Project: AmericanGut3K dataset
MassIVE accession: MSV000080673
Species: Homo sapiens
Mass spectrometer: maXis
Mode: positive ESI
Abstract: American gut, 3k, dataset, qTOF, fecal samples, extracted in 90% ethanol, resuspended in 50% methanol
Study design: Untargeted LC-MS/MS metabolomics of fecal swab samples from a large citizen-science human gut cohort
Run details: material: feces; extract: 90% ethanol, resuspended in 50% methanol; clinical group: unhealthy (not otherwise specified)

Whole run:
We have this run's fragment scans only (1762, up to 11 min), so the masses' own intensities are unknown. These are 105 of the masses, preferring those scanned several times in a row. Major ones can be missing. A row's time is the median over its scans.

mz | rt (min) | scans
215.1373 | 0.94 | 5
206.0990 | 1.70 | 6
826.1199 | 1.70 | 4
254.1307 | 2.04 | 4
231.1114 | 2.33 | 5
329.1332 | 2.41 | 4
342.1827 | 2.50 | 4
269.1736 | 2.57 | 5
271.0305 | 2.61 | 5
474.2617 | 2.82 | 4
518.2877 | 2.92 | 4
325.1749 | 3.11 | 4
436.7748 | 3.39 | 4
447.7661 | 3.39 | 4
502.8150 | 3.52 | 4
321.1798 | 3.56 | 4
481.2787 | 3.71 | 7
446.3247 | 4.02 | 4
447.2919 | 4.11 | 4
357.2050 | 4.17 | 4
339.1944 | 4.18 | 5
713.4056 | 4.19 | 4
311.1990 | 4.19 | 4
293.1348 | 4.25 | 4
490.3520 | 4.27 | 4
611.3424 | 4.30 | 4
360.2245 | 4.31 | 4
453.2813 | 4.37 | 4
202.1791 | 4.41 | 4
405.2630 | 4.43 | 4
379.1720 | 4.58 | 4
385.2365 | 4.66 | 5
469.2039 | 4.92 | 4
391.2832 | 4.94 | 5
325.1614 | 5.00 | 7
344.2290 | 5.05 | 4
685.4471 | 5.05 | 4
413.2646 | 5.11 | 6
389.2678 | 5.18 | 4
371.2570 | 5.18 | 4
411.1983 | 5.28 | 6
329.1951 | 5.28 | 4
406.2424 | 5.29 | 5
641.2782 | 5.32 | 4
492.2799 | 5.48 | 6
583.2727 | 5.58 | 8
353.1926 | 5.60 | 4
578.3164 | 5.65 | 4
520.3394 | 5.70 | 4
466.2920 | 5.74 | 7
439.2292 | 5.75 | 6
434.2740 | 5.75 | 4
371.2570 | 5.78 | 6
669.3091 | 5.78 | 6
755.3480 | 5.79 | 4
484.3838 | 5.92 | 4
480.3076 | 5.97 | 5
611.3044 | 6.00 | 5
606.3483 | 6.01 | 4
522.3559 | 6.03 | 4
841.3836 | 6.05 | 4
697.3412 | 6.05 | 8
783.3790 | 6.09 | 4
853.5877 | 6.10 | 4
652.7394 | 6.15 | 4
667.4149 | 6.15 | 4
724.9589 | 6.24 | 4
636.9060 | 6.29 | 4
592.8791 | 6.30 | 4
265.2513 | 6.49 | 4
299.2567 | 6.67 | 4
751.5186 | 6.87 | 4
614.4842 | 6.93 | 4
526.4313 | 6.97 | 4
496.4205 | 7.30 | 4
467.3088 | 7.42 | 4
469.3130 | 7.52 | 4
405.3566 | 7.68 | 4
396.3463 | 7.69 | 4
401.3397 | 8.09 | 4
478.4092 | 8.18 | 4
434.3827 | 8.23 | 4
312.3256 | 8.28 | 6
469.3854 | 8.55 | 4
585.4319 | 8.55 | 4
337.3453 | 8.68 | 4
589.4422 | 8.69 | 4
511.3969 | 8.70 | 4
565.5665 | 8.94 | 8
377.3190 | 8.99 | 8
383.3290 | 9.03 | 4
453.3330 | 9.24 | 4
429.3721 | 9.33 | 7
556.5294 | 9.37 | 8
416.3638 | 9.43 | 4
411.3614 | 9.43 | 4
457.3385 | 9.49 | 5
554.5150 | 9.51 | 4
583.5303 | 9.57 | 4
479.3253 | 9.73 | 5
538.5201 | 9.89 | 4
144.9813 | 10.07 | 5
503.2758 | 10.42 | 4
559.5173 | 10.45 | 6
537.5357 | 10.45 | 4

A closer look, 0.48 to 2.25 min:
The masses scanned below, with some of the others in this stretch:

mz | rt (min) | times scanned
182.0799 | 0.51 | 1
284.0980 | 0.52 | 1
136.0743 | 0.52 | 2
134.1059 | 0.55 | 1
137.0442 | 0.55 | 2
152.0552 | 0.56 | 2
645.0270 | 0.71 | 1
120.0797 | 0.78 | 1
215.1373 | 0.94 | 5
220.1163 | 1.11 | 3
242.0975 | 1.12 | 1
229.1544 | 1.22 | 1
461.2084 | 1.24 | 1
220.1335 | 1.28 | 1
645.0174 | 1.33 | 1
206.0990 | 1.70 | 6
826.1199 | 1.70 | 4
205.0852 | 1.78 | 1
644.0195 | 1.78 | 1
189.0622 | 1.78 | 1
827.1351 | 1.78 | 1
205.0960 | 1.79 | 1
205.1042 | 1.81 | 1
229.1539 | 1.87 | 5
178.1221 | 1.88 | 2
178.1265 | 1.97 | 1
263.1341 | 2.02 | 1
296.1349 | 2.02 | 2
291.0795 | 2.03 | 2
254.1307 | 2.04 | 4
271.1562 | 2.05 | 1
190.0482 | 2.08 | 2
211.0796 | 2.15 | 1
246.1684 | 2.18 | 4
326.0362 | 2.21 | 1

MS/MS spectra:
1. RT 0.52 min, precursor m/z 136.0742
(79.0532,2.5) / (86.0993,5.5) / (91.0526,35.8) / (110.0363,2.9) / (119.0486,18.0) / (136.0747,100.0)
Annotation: Mass differences fit CH3NO to 91.0526. By mass alone: 79.0532 C6H7+.

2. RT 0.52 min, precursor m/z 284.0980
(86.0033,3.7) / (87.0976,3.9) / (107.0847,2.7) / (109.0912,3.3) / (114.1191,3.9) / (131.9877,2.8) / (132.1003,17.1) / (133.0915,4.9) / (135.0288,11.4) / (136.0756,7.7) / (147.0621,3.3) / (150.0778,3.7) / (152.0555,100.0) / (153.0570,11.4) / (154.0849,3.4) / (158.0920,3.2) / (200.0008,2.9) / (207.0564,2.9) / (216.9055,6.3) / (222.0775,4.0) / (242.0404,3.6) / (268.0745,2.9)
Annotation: Ion C10H14N5O5+, likely [M+H]+ of C10H13N5O5; structure open.
Peaks:
152.0555 = C5H6N5O+
135.0288 = C5H3N4O+

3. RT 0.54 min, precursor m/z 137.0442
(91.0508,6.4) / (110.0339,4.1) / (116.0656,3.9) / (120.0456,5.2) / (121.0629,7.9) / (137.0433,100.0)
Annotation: Ion formula probably C4H9O5+.

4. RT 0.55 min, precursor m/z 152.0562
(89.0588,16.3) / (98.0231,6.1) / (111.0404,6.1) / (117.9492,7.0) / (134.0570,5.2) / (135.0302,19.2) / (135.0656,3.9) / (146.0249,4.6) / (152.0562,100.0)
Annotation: Ion formula C5H6N5O+; adduct and structure open. A better scan would help confirm this.

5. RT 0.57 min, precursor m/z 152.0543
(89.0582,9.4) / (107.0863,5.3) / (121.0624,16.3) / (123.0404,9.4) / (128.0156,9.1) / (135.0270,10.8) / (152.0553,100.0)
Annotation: Ion formula probably C4H10NO5+. A better scan would help confirm this.

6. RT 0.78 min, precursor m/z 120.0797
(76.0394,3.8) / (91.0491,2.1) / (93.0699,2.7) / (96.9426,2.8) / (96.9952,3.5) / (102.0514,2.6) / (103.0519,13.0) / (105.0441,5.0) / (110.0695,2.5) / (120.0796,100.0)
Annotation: Mass differences fit NH3 to 103.0519. By mass alone: 93.0699 C7H9+.

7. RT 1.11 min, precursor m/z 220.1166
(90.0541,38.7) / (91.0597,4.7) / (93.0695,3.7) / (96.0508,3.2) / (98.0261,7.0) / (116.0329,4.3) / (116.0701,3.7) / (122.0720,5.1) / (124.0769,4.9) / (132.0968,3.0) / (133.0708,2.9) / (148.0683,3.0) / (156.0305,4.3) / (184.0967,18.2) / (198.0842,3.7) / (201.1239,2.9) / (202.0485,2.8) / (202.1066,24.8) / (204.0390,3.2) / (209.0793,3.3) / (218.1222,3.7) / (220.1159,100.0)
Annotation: Ion formula probably C9H18NO5+.
Ranked candidates for C9H17NO5 [M+H]+:
39% pantothenic acid, CC(C)(CO)C(O)C(=O)NCCC(=O)O
61% other
Peaks:
220.1159 = C9H18NO5+ (precursor)
202.1066 = C9H16NO4+ loss of H2O
122.0720 = C8H10O+•
116.0701 = C5H10NO2+
116.0329 = C4H6NO3+
93.0695 = C7H9+
90.0541 = C3H8NO2+

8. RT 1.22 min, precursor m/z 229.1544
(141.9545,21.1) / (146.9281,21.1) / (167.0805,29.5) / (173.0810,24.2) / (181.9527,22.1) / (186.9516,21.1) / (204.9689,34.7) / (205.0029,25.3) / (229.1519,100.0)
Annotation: Ion formula C11H21N2O3+; adduct and structure open. A better scan would help confirm this. Much of the strong signal is not assigned to this ion.

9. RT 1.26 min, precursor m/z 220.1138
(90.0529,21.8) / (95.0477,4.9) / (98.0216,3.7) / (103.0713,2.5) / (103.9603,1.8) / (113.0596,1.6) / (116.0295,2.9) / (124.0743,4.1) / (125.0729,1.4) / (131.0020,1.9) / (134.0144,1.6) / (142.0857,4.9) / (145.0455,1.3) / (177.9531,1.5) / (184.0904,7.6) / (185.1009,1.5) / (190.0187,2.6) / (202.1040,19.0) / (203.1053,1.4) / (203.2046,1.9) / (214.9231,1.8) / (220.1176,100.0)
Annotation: Mass differences fit 2 H2O to 184.0904.

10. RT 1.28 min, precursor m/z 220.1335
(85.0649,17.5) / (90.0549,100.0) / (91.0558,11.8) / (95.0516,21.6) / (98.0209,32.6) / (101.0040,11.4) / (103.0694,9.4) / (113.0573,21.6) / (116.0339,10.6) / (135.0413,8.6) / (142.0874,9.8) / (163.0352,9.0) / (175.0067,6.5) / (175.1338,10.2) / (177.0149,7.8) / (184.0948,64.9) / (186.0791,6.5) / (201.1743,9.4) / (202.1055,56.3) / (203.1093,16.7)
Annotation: Ion formula probably C13H18NO2+. This spectrum alone may not be enough to confirm it.

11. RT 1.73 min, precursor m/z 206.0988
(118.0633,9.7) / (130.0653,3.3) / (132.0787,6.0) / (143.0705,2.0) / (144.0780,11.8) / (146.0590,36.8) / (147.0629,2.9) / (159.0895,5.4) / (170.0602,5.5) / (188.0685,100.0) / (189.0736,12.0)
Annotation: By mass alone: 118.0633 C8H8N+.

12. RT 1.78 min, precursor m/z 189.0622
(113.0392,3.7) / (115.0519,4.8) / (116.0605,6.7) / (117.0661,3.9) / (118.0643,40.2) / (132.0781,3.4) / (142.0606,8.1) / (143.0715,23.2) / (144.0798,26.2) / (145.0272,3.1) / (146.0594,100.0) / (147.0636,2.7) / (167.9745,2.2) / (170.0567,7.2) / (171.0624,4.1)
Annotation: By mass alone: 118.0643 C8H8N+.

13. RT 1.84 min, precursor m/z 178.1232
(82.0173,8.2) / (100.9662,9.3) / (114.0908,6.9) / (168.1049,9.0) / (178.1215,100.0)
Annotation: Ion formula probably C11H16NO+.

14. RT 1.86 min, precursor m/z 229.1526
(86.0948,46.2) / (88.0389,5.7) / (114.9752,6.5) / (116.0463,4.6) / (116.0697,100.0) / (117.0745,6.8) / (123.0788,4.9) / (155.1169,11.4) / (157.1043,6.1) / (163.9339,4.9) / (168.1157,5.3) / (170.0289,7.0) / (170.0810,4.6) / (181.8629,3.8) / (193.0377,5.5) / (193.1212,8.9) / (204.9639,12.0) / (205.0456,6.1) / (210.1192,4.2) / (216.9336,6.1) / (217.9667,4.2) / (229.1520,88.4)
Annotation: By mass alone: 155.1169 C8H15N2O+, 116.0697 C5H10NO2+, 88.0389 C3H6NO2+, 86.0948 C5H12N+.

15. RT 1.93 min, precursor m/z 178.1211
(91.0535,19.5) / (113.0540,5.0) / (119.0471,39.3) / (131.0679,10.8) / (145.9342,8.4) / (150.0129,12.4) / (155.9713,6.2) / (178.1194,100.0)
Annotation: Ion formula probably C9H17NNaO+. A better scan would help confirm this.

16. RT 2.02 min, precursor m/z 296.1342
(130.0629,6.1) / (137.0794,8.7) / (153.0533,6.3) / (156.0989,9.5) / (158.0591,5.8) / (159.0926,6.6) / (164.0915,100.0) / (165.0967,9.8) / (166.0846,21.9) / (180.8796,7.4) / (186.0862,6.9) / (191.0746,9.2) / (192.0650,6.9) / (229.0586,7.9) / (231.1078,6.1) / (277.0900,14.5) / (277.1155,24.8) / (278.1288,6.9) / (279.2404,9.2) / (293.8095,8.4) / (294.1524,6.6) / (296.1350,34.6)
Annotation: [M+H]+ of C12H17N5O4; a weak lead is n6-ethyladenosine, CCNc1ncnc2c1ncn2C1OC(CO)C(O)C1O or something close to it. A better scan would help confirm this.
Ranked candidates for C12H17N5O4 [M+H]+:
23% n6-ethyladenosine, CCNc1ncnc2c1ncn2C1OC(CO)C(O)C1O
5% N6,N6-Dimethyladenosine, CN(C)c1ncnc2c1ncn2C1OC(CO)C(O)C1O
72% other
Peaks:
296.1350 = C12H18N5O4+ (precursor)
277.1155 = C12H15N5O3+•
231.1078 = C8H15N4O4+ loss of C4H3N
192.0650 = C10H10NO3+
191.0746 = C5H11N4O4+
186.0862 = C7H12N3O3+
166.0846 = C9H12NO2+
164.0915 = C7H10N5+
158.0591 = C10H8NO+
153.0533 = C8H9O3+
137.0794 = C5H13O4+

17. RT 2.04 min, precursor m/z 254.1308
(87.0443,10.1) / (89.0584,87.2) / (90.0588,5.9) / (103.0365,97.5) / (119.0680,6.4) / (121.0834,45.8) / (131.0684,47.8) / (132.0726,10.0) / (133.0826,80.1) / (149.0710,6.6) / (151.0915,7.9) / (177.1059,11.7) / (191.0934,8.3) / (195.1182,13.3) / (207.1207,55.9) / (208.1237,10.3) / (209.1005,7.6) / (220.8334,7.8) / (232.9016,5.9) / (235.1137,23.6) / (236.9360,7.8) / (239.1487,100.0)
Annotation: Likely magnesium adduct ion: MgC8H21N3O3Na+.

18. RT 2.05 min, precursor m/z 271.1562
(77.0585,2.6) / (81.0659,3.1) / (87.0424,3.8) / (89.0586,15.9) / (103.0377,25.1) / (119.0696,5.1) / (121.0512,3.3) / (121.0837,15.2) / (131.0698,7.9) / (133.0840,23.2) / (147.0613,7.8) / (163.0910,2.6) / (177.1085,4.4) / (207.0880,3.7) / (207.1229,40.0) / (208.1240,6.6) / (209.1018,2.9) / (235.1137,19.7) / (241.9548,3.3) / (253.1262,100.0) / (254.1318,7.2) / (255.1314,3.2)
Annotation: Unknown.

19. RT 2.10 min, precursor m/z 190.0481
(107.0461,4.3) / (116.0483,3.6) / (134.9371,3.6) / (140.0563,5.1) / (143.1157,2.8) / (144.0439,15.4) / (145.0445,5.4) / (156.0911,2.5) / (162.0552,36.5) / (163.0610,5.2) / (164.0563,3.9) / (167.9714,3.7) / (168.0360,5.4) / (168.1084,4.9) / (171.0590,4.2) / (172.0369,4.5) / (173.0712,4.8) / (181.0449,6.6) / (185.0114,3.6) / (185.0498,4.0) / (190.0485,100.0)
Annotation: Mass differences fit H2O to 172.0369. By mass alone: 116.0483 C8H6N+.

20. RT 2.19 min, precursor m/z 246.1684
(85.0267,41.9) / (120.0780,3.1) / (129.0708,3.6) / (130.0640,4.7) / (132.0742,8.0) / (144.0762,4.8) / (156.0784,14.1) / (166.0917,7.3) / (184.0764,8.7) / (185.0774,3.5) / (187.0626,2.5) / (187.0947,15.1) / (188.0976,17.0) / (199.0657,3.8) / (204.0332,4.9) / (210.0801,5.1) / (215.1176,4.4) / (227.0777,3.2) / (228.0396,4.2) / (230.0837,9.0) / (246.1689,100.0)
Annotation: Ion formula C12H24NO4+; adduct and structure open. A better scan would help confirm this.

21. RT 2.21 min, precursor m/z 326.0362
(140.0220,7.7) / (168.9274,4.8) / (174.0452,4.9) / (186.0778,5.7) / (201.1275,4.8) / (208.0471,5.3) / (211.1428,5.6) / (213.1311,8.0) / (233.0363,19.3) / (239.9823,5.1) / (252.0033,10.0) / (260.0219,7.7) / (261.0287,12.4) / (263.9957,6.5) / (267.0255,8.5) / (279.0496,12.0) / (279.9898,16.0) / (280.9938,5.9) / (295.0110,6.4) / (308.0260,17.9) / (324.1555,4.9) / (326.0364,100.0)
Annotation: Ion formula probably C11H12N5O3S2+. A better scan would help confirm this.

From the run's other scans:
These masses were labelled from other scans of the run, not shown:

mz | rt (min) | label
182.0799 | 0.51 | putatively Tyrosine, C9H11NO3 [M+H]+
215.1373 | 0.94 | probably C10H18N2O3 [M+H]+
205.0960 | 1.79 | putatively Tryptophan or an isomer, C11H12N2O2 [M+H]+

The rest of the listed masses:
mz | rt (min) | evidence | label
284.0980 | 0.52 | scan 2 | probably C10H13N5O5 [M+H]+
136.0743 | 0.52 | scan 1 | unassigned
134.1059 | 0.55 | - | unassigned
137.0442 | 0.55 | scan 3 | tentatively C4H9O5+
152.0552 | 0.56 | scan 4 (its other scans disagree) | probably C5H6N5O+
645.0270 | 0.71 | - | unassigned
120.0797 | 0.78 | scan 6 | unassigned
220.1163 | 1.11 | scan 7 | tentatively C9H18NO5+
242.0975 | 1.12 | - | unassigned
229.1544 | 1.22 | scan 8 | probably C11H21N2O3+ (the spectrum may be mixed)
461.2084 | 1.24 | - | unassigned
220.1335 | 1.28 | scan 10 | tentatively C13H18NO2+
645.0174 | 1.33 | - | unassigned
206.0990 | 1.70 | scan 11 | unassigned
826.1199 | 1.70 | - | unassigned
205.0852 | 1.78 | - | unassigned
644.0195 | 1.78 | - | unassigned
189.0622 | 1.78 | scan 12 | unassigned
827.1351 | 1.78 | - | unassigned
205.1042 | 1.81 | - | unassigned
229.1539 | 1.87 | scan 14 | unassigned
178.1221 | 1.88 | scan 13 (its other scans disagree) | tentatively C11H16NO+
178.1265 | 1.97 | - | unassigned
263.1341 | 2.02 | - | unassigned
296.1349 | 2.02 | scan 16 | tentatively n6-ethyladenosine or an isomer, C12H17N5O4 [M+H]+
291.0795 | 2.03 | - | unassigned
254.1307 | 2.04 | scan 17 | probably a magnesium adduct ion
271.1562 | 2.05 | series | likely a PEG-type polymer or detergent, in a series with steps of C2H4O
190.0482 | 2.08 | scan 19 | unassigned
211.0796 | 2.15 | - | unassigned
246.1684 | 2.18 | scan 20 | probably C12H24NO4+
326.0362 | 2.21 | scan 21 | tentatively C11H12N5O3S2+